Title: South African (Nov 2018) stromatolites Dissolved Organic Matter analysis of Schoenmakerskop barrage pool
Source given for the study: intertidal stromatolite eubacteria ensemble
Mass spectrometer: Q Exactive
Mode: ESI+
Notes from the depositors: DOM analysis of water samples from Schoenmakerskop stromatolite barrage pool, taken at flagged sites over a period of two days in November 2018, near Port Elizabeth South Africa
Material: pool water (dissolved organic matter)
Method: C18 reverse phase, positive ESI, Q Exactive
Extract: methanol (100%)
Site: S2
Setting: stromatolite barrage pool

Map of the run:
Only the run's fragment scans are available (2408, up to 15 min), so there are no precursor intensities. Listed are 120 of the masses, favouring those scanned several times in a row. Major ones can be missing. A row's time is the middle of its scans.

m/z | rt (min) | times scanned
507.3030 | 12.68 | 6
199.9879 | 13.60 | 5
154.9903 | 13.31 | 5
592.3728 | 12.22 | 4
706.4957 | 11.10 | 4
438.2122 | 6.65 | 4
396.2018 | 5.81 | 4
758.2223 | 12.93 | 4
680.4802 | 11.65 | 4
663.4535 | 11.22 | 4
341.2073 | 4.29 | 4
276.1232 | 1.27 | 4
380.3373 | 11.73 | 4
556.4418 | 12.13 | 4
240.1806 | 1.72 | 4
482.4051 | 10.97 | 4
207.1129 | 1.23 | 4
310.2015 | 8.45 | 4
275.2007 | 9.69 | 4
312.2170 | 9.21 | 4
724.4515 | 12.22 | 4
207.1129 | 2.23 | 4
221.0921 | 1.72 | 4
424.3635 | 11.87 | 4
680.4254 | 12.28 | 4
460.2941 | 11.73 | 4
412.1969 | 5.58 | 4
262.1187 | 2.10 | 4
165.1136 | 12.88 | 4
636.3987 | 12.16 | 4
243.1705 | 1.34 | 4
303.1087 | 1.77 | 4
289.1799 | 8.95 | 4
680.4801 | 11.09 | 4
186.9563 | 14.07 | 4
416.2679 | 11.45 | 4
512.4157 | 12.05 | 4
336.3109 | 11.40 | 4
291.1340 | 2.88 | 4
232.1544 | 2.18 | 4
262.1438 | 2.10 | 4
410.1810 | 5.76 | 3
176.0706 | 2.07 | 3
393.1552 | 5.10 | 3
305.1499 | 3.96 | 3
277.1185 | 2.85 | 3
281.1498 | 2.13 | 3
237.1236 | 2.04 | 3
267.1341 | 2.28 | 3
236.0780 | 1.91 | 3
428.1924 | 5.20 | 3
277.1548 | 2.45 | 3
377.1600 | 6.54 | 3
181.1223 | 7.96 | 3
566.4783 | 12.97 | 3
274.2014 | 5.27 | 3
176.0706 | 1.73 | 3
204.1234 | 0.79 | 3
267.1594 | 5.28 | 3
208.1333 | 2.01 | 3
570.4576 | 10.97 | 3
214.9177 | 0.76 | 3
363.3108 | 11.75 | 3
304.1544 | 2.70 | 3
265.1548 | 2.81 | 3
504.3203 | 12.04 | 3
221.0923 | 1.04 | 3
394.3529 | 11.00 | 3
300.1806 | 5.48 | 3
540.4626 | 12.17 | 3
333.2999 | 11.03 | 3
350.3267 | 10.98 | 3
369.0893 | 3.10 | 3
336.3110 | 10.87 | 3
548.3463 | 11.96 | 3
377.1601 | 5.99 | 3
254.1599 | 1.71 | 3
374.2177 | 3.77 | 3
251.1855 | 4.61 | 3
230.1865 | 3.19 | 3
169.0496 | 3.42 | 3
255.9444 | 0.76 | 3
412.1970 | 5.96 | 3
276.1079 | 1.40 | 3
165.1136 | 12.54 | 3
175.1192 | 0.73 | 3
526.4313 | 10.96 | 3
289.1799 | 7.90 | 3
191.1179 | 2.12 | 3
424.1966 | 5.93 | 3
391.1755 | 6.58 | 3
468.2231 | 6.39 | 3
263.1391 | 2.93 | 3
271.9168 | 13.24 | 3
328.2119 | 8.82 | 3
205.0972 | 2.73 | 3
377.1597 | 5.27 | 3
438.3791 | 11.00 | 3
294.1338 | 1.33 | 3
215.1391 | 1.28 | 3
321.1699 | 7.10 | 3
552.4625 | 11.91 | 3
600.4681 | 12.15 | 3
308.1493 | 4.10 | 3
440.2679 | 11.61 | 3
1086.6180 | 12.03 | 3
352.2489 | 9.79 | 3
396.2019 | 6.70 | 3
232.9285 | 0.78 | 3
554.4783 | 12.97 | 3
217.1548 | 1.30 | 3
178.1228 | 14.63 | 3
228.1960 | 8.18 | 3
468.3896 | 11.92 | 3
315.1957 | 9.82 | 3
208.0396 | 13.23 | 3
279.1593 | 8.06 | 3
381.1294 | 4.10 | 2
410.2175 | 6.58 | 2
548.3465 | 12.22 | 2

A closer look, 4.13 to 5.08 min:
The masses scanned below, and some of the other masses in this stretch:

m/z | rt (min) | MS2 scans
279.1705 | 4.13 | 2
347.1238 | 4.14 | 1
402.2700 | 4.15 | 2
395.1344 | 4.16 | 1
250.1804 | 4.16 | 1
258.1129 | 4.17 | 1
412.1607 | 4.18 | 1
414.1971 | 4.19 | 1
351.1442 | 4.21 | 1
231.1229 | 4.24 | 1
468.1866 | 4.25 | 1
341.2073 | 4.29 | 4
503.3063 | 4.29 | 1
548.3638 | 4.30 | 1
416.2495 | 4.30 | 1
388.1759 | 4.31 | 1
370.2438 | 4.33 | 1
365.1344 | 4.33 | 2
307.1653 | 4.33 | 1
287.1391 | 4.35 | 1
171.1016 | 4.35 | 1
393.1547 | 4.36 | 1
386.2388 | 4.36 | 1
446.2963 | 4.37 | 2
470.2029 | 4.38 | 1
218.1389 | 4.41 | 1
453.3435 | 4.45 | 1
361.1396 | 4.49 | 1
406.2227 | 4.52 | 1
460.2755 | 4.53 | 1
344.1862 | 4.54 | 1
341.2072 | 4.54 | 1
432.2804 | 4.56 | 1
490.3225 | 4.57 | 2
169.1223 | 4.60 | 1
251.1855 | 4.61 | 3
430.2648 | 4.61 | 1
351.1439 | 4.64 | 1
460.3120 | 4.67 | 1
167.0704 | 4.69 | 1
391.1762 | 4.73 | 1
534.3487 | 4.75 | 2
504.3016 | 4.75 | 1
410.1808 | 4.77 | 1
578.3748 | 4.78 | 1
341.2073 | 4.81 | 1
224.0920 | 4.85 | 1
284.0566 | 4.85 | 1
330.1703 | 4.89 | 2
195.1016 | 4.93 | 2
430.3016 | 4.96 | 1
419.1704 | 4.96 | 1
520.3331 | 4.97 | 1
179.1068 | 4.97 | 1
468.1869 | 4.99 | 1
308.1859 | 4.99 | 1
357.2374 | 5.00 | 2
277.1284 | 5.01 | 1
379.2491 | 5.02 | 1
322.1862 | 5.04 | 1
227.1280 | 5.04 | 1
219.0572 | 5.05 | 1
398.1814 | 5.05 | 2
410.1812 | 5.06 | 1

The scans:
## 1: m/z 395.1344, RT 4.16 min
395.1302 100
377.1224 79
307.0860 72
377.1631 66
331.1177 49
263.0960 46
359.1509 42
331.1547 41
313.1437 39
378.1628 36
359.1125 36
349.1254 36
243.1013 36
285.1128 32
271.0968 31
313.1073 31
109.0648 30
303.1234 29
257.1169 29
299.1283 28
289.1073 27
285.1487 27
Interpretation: Likely formula C19H22O9 ([M+H]+, ion C19H23O9+).
Annotated peaks:
  m/z 395.1302 precursor
  m/z 377.1224 C19H21O8+
  m/z 359.1125 C19H19O7+
  m/z 331.1177 C18H19O6+
  m/z 313.1073 C18H17O5+
  m/z 303.1234 C17H19O5+
  m/z 299.1283 C18H19O4+
  m/z 289.1073 C16H17O5+
  m/z 285.1128 C17H17O4+
  m/z 271.0968 C16H15O4+
  m/z 257.1169 C16H17O3+
  m/z 243.1013 C15H15O3+
  m/z 109.0648 C7H9O+

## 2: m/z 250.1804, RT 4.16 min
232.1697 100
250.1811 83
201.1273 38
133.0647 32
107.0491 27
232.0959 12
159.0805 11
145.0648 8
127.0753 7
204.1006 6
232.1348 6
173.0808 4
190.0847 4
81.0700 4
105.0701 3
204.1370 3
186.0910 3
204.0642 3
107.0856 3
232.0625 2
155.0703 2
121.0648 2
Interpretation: Formula C15H23NO2, ion [M+H]+. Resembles N,O-Didesvenlafaxine (CNCC(c1ccc(O)cc1)C1(O)CCCCC1) but not peak for peak; possibly an isomer.
Annotated peaks:
  m/z 250.1811 precursor
  m/z 232.1697 C15H22NO+
  m/z 201.1273 C14H17O+
  m/z 133.0647 C9H9O+
  m/z 121.0648 C8H9O+
  m/z 107.0491 C7H7O+
  m/z 81.0700 C6H9+

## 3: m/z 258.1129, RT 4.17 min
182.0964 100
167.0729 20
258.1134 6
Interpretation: Likely formula C15H15NO3 ([M+H]+, ion C15H16NO3+).
Ranked candidates for C15H15NO3 [M+H]+:
  2-(1-phenyl-1-pyridin-2-ylethoxy)acetic acid, CC(OCC(=O)O)(c1ccccc1)c1ccccn1: 0.13
  other: 0.87
Annotated peaks:
  m/z 258.1134 precursor
  m/z 182.0964 C13H12N+
  m/z 167.0729 C12H9N+•

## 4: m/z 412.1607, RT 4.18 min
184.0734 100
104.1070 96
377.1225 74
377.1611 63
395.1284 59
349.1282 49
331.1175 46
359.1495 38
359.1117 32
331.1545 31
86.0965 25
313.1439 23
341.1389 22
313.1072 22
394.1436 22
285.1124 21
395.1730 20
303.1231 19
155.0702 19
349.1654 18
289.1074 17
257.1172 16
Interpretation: Appears at about the same time as scan 1, and the two masses fit one molecule, C19H22O9, as [M+H]+ there and [M+NH4]+ here. From this scan alone: Tentative formulas, best first: C19H26NO9+ 0.42. Neutral losses: H2O + NH3 to 377.1225. Small ions: 155.0702 C8H11O3+, 104.1070 C5H14NO+, 86.0965 C5H12N+. Commonly read as 104.1070 (choline), though other structures fit.

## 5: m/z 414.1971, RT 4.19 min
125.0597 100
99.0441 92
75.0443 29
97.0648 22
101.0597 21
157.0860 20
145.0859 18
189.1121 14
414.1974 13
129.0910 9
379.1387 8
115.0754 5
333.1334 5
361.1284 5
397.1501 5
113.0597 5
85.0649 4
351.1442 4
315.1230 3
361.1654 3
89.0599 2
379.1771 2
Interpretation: Likely formula C16H28O11 ([M+NH4]+, ion C16H32NO11+).
Annotated peaks:
  m/z 414.1974 precursor
  m/z 189.1121 C9H17O4+
  m/z 157.0860 C8H13O3+
  m/z 145.0859 C7H13O3+
  m/z 129.0910 C7H13O2+
  m/z 125.0597 C7H9O2+
  m/z 115.0754 C6H11O2+
  m/z 113.0597 C6H9O2+
  m/z 101.0597 C5H9O2+
  m/z 99.0441 C5H7O2+
  m/z 97.0648 C6H9O+
  m/z 85.0649 C5H9O+
  m/z 75.0443 C3H7O2+

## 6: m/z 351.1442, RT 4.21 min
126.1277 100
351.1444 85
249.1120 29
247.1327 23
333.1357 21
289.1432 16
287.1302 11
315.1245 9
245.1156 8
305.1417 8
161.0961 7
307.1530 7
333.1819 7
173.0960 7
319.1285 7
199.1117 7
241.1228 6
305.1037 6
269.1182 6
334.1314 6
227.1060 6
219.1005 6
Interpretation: Ion formula C18H23O7+; adduct and structure open. This scan alone may not settle the call.

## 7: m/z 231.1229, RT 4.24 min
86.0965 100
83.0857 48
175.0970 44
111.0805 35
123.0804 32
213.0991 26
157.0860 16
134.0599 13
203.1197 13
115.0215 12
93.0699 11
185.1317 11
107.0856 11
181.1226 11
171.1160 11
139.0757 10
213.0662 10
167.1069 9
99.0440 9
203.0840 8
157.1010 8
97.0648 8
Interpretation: Small ions: 167.1069 C10H15O2+, 157.0860 C8H13O3+, 139.0757 C8H11O2+, 123.0804 C8H11O+, 111.0805 C7H11O+, 107.0856 C8H11+, 99.0440 C5H7O2+, 97.0648 C6H9O+, 93.0699 C7H9+, 86.0965 C5H12N+, 83.0857 C6H11+. Commonly read as 86.0965 (leucine or isoleucine immonium), though other structures fit.

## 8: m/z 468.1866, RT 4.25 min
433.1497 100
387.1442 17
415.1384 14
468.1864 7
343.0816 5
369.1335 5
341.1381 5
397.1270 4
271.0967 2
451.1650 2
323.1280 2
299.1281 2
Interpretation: Likely formula C22H26O10 ([M+NH4]+, ion C22H30NO10+).
Annotated peaks:
  m/z 468.1864 precursor
  m/z 433.1497 C22H25O9+
  m/z 415.1384 C22H23O8+
  m/z 387.1442 C21H23O7+
  m/z 369.1335 C21H21O6+
  m/z 341.1381 C20H21O5+

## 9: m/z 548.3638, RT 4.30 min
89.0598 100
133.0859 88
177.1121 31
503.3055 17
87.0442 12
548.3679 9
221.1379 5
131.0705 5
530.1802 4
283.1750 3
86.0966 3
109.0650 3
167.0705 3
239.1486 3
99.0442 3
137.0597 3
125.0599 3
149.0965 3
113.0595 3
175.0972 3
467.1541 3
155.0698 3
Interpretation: Likely formula C24H50O12 ([M+NH4]+, ion C24H54NO12+). Class: Organooxygen compounds.
Ranked candidates for C24H50O12 [M+NH4]+:
  CCOCCOCCOCCOCCOCCOCCOCCOCCOCCOCCOCCO (in silico): 0.13
  other: 0.87
Annotated peaks:
  m/z 548.3679 precursor
  m/z 503.3055 C22H47O12+
  m/z 221.1379 C10H21O5+
  m/z 177.1121 C8H17O4+
  m/z 133.0859 C6H13O3+
  m/z 131.0705 C6H11O3+
  m/z 89.0598 C4H9O2+
  m/z 87.0442 C4H7O2+

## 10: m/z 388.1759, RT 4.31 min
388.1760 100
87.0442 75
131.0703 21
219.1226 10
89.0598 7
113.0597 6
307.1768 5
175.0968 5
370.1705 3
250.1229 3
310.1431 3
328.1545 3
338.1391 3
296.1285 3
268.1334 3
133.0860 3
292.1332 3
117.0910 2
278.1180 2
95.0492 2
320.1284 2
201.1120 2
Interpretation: Ion formula C21H26NO6+; adduct and structure open.
Annotated peaks:
  m/z 388.1760 precursor
  m/z 310.1431 C19H20NO3+
  m/z 250.1229 C17H16NO+
  m/z 219.1226 C10H19O5+
  m/z 175.0968 C8H15O4+
  m/z 131.0703 C6H11O3+
  m/z 113.0597 C6H9O2+
  m/z 87.0442 C4H7O2+

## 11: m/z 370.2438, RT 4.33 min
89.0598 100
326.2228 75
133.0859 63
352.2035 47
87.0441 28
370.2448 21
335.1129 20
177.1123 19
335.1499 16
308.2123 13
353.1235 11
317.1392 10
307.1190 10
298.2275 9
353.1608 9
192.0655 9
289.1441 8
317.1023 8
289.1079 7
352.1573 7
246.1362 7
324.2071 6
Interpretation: Ion formula C16H36NO8+; adduct and structure open. Another ion of the same compound would help confirm this.
Annotated peaks:
  m/z 370.2448 precursor
  m/z 177.1123 C8H17O4+
  m/z 133.0859 C6H13O3+
  m/z 89.0598 C4H9O2+
  m/z 87.0441 C4H7O2+

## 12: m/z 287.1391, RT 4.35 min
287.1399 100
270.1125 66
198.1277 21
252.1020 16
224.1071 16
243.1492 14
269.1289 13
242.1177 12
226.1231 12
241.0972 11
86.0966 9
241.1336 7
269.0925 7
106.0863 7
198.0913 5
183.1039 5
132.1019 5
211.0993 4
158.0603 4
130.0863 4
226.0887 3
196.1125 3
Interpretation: Likely formula C16H18N2O3 ([M+H]+, ion C16H19N2O3+).
Annotated peaks:
  m/z 287.1399 precursor
  m/z 270.1125 C16H16NO3+
  m/z 269.1289 C16H17N2O2+
  m/z 252.1020 C16H14NO2+
  m/z 243.1492 C15H19N2O+
  m/z 242.1177 C15H16NO2+
  m/z 241.1336 C15H17N2O+
  m/z 241.0972 C14H13N2O2+
  m/z 226.1231 C15H16NO+
  m/z 224.1071 C15H14NO+
  m/z 198.1277 C14H16N+
  m/z 198.0913 C13H12NO+
  m/z 196.1125 C14H14N+
  m/z 158.0603 C10H8NO+
  m/z 132.1019 C6H14NO2+
  m/z 130.0863 C6H12NO2+
  m/z 106.0863 C4H12NO2+
  m/z 86.0966 C5H12N+

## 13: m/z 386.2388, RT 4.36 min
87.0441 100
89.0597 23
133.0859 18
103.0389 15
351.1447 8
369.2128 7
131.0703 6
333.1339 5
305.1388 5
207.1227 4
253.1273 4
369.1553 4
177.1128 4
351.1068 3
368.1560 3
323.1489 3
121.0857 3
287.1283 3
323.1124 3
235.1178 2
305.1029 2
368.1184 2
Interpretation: Likely formula C16H32O9 ([M+NH4]+, ion C16H36NO9+).
Annotated peaks:
  m/z 369.2128 C16H33O9+
  m/z 253.1273 C10H21O7+
  m/z 207.1227 C9H19O5+
  m/z 133.0859 C6H13O3+
  m/z 131.0703 C6H11O3+
  m/z 103.0389 C4H7O3+
  m/z 89.0597 C4H9O2+
  m/z 87.0441 C4H7O2+

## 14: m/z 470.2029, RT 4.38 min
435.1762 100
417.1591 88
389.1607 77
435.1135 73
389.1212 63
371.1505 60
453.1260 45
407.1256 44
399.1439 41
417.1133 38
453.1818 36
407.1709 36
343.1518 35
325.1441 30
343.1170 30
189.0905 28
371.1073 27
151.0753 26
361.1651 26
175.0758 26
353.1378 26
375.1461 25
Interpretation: Likely formula C22H28O10 ([M+NH4]+, ion C22H32NO10+).

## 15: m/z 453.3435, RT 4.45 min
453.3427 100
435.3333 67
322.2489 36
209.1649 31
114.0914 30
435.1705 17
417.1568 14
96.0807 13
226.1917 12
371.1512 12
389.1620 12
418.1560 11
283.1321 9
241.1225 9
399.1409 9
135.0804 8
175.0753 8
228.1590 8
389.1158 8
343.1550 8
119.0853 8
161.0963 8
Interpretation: Ion formula C24H45N4O4+; adduct and structure open. This scan alone may not settle the call.
Annotated peaks:
  m/z 453.3427 precursor
  m/z 435.3333 C24H43N4O3+
  m/z 322.2489 C18H32N3O2+
  m/z 241.1225 C16H17O2+
  m/z 228.1590 C12H22NO3+
  m/z 226.1917 C12H24N3O+
  m/z 209.1649 C12H21N2O+
  m/z 175.0753 C11H11O2+
  m/z 161.0963 C11H13O+
  m/z 135.0804 C9H11O+
  m/z 119.0853 C9H11+
  m/z 114.0914 C6H12NO+
  m/z 96.0807 C6H10N+

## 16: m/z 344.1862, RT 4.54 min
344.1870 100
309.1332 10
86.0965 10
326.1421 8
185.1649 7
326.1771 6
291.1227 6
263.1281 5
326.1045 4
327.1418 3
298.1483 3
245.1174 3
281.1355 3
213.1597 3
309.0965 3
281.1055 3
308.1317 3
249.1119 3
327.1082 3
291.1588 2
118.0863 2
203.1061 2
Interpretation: Small ions: 118.0863 C5H12NO2+, 86.0965 C5H12N+. Commonly read as 86.0965 (leucine or isoleucine immonium), though other structures fit.

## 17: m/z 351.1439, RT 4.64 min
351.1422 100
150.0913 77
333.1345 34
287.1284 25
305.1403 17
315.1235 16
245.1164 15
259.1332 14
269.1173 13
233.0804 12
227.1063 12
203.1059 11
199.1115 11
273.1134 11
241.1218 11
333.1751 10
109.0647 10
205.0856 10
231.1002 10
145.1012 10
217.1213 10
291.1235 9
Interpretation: Best ion formula, uncertain: C18H23O7+.
Annotated peaks:
  m/z 351.1422 precursor
  m/z 315.1235 C18H19O5+
  m/z 291.1235 C16H19O5+
  m/z 287.1284 C17H19O4+
  m/z 269.1173 C17H17O3+
  m/z 259.1332 C16H19O3+
  m/z 245.1164 C15H17O3+
  m/z 241.1218 C16H17O2+
  m/z 233.0804 C13H13O4+
  m/z 227.1063 C15H15O2+
  m/z 217.1213 C14H17O2+
  m/z 205.0856 C12H13O3+
  m/z 203.1059 C13H15O2+
  m/z 199.1115 C14H15O+
  m/z 145.1012 C11H13+
  m/z 109.0647 C7H9O+

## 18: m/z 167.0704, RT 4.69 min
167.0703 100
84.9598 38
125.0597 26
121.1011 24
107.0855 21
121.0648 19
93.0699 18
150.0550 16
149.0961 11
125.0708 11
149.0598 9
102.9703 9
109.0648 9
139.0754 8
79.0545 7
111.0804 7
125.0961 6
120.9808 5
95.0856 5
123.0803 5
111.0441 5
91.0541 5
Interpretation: Likely formula C9H10O3 ([M+H]+, ion C9H11O3+).
Ranked candidates for C9H10O3 [M+H]+:
  3-phenyllactic acid, O=C(O)C(O)Cc1ccccc1: 0.06
  3-[5-(hydroxymethyl)furan-2-yl]-2-methylprop-2-enal, CC(C=O)=Cc1ccc(CO)o1: 0.04
  other: 0.90
Annotated peaks:
  m/z 167.0703 precursor
  m/z 149.0598 C9H9O2+
  m/z 139.0754 C8H11O2+
  m/z 125.0597 C7H9O2+
  m/z 123.0803 C8H11O+
  m/z 121.0648 C8H9O+
  m/z 111.0804 C7H11O+
  m/z 111.0441 C6H7O2+
  m/z 109.0648 C7H9O+
  m/z 95.0856 C7H11+
  m/z 93.0699 C7H9+
  m/z 91.0541 C7H7+
  m/z 79.0545 C6H7+

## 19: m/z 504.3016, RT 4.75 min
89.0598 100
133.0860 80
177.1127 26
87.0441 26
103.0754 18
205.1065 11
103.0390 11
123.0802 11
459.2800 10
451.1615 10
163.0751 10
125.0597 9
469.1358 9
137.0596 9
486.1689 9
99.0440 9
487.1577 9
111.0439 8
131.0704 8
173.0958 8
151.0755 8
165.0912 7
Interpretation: Likely formula C21H42O12 ([M+NH4]+, ion C21H46NO12+).
Ranked candidates for C21H42O12 [M+NH4]+:
  COC(=O)COCCOCCOCCOCCOCCOCCOCCOCCOCCO: 0.19
  O=C(O)CCOCCOCCOCCOCCOCCOCCOCCOCCOCCO: 0.19
  O=COCCOCCOCCOCCOCCOCCOCCOCCOCCOCCO (in silico): 0.03
  other: 0.59
Annotated peaks:
  m/z 459.2800 C20H43O11+
  m/z 205.1065 C9H17O5+
  m/z 177.1127 C8H17O4+
  m/z 173.0958 C12H13O+
  m/z 165.0912 C10H13O2+
  m/z 163.0751 C10H11O2+
  m/z 151.0755 C9H11O2+
  m/z 137.0596 C8H9O2+
  m/z 133.0860 C6H13O3+
  m/z 131.0704 C6H11O3+
  m/z 125.0597 C7H9O2+
  m/z 123.0802 C8H11O+
  m/z 111.0439 C6H7O2+
  m/z 103.0754 C5H11O2+
  m/z 103.0390 C4H7O3+
  m/z 99.0440 C5H7O2+
  m/z 89.0598 C4H9O2+
  m/z 87.0441 C4H7O2+

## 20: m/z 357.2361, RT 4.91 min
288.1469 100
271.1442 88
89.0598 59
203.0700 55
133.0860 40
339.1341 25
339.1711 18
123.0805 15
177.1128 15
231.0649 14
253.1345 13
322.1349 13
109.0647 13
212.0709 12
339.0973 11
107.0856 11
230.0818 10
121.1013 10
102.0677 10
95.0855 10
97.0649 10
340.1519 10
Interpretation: Small ions: 133.0860 C6H13O3+, 123.0805 C8H11O+, 121.1013 C9H13+, 109.0647 C7H9O+, 107.0856 C8H11+, 97.0649 C6H9O+, 95.0855 C7H11+, 89.0598 C4H9O2+. Commonly read as 133.0860 (polyethylene glycol unit), 89.0598 (polyethylene glycol unit), though other structures fit.

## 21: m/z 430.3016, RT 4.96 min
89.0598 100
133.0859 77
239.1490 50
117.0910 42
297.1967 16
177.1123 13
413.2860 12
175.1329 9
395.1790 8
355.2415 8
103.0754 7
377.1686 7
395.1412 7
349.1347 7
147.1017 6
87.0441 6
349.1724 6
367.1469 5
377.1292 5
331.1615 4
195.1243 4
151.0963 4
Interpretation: Likely formula C19H40O9 ([M+NH4]+, ion C19H44NO9+). Class: Organooxygen compounds.
Annotated peaks:
  m/z 239.1490 C10H23O6+
  m/z 177.1123 C8H17O4+
  m/z 175.1329 C9H19O3+
  m/z 151.0963 C6H15O4+
  m/z 147.1017 C7H15O3+
  m/z 133.0859 C6H13O3+
  m/z 117.0910 C6H13O2+
  m/z 103.0754 C5H11O2+
  m/z 89.0598 C4H9O2+
  m/z 87.0441 C4H7O2+

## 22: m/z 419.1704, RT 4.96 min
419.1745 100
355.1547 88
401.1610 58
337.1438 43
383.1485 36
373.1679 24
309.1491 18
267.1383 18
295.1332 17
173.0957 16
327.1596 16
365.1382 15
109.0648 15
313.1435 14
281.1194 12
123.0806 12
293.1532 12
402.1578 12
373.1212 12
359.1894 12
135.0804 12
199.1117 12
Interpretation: Neutral losses: 2 H2O to 383.1485, 3 H2O to 365.1382, CH2O2 + H2O to 355.1547. Small ions: 173.0957 C12H13O+, 135.0804 C9H11O+, 123.0806 C8H11O+, 109.0648 C7H9O+.

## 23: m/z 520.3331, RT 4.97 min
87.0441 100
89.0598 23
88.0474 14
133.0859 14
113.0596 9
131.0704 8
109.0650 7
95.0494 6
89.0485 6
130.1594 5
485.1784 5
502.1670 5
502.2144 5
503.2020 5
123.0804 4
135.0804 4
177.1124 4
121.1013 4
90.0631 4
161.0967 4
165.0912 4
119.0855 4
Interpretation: Likely undecaethylene glycol, OCCOCCOCCOCCOCCOCCOCCOCCOCCOCCOCCO (C22H46O12, [M+NH4]+). Class: Organooxygen compounds.
Ranked candidates for C22H46O12 [M+NH4]+:
  undecaethylene glycol, OCCOCCOCCOCCOCCOCCOCCOCCOCCOCCOCCO: 0.83
  other: 0.17
Annotated peaks:
  m/z 135.0804 C9H11O+
  m/z 133.0859 C6H13O3+ (piece *CCOCCOCCO)
  m/z 131.0704 C6H11O3+
  m/z 123.0804 C8H11O+
  m/z 113.0596 C6H9O2+
  m/z 109.0650 C7H9O+
  m/z 95.0494 C6H7O+
  m/z 89.0598 C4H9O2+ (piece *CCOCCO)
  m/z 87.0441 C4H7O2+

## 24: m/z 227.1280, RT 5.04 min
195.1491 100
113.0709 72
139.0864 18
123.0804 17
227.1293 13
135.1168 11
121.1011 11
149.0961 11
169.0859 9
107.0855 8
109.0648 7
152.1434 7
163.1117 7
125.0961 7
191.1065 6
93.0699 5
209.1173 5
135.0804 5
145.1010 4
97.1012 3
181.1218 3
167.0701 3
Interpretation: Likely formula C12H18O4 ([M+H]+, ion C12H19O4+). Some main peaks are unassigned, so the spectrum may be mixed.

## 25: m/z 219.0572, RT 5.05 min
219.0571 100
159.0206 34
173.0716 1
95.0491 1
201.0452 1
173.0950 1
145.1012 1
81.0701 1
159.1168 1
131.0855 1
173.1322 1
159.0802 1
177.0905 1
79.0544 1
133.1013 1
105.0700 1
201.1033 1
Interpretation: Ion formula C12H12O2P+; adduct and structure open.

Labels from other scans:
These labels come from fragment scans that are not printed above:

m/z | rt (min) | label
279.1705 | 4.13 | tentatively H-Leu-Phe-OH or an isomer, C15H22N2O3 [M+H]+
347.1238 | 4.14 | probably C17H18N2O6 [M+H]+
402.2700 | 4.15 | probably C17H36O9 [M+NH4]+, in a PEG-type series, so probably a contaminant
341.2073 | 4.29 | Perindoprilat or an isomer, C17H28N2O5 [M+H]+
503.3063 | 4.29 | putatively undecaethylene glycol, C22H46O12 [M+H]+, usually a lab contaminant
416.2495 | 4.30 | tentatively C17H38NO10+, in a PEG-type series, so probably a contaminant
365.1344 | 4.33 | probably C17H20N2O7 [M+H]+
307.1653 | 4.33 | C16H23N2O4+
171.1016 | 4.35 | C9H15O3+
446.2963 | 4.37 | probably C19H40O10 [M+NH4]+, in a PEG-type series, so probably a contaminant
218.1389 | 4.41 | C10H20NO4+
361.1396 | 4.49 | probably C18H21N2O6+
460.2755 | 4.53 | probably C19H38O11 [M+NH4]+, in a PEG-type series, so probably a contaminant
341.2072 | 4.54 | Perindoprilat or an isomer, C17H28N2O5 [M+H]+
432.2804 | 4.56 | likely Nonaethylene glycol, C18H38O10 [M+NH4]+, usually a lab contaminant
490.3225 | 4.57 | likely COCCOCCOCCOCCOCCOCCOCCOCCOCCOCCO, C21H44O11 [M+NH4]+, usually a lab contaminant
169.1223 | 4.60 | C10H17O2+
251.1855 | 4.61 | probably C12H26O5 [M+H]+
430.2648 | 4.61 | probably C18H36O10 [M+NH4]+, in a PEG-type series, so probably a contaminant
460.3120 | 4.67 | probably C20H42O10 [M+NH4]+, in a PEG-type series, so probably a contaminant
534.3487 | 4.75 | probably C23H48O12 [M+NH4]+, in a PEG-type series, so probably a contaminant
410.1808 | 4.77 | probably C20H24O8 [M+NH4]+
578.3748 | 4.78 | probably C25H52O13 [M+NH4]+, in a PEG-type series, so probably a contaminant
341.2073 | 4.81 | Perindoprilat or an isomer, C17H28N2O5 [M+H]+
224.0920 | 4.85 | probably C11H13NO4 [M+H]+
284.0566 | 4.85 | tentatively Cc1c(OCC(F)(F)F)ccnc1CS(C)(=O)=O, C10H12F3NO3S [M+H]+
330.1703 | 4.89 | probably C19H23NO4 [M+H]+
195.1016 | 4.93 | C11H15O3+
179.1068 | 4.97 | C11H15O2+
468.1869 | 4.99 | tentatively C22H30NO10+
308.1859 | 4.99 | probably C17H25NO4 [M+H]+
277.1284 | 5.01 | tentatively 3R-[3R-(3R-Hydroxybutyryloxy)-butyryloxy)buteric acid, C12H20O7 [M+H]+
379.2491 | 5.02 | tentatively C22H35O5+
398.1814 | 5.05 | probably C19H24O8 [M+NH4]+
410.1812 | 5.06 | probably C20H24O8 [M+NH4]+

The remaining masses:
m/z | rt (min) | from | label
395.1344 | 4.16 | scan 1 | probably C19H22O9 [M+H]+
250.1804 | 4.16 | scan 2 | tentatively N,O-Didesvenlafaxine or an isomer, C15H23NO2 [M+H]+
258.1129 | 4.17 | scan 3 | probably C15H15NO3 [M+H]+
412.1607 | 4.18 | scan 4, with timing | probably [M+NH4]+ of the molecule that gives 395.1344 (C19H22O9)
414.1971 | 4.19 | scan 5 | probably C16H28O11 [M+NH4]+
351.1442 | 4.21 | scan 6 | probably C18H23O7+
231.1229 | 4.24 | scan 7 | not assigned
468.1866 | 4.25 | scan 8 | probably C22H26O10 [M+NH4]+
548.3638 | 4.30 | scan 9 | probably C24H50O12 [M+NH4]+, in a PEG-type series, so probably a contaminant
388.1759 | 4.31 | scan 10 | C21H26NO6+
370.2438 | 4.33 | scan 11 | probably C16H36NO8+
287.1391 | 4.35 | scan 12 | probably C16H18N2O3 [M+H]+
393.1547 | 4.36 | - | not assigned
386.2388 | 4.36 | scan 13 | probably C16H32O9 [M+NH4]+, in a PEG-type series, so probably a contaminant
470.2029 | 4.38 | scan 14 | probably C22H28O10 [M+NH4]+
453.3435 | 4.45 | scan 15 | probably C24H45N4O4+
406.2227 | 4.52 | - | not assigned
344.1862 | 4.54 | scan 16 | not assigned
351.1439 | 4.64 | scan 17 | tentatively C18H23O7+
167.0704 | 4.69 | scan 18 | probably C9H10O3 [M+H]+
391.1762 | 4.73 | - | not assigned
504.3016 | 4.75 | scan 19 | probably C21H42O12 [M+NH4]+, in a PEG-type series, so probably a contaminant
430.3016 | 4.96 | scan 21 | probably C19H40O9 [M+NH4]+, in a PEG-type series, so probably a contaminant
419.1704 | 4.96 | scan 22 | not assigned
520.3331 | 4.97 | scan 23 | likely undecaethylene glycol, C22H46O12 [M+NH4]+, usually a lab contaminant
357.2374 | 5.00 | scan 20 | not assigned
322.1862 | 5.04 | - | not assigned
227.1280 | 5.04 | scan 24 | probably C12H18O4 [M+H]+ (the spectrum may be mixed)
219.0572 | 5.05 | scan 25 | probably C12H12O2P+

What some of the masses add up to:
- At 4.16 min, 2 masses probably come from one molecule, C19H22O9: 395.1344 [M+H]+ and 412.1607 [M+NH4]+.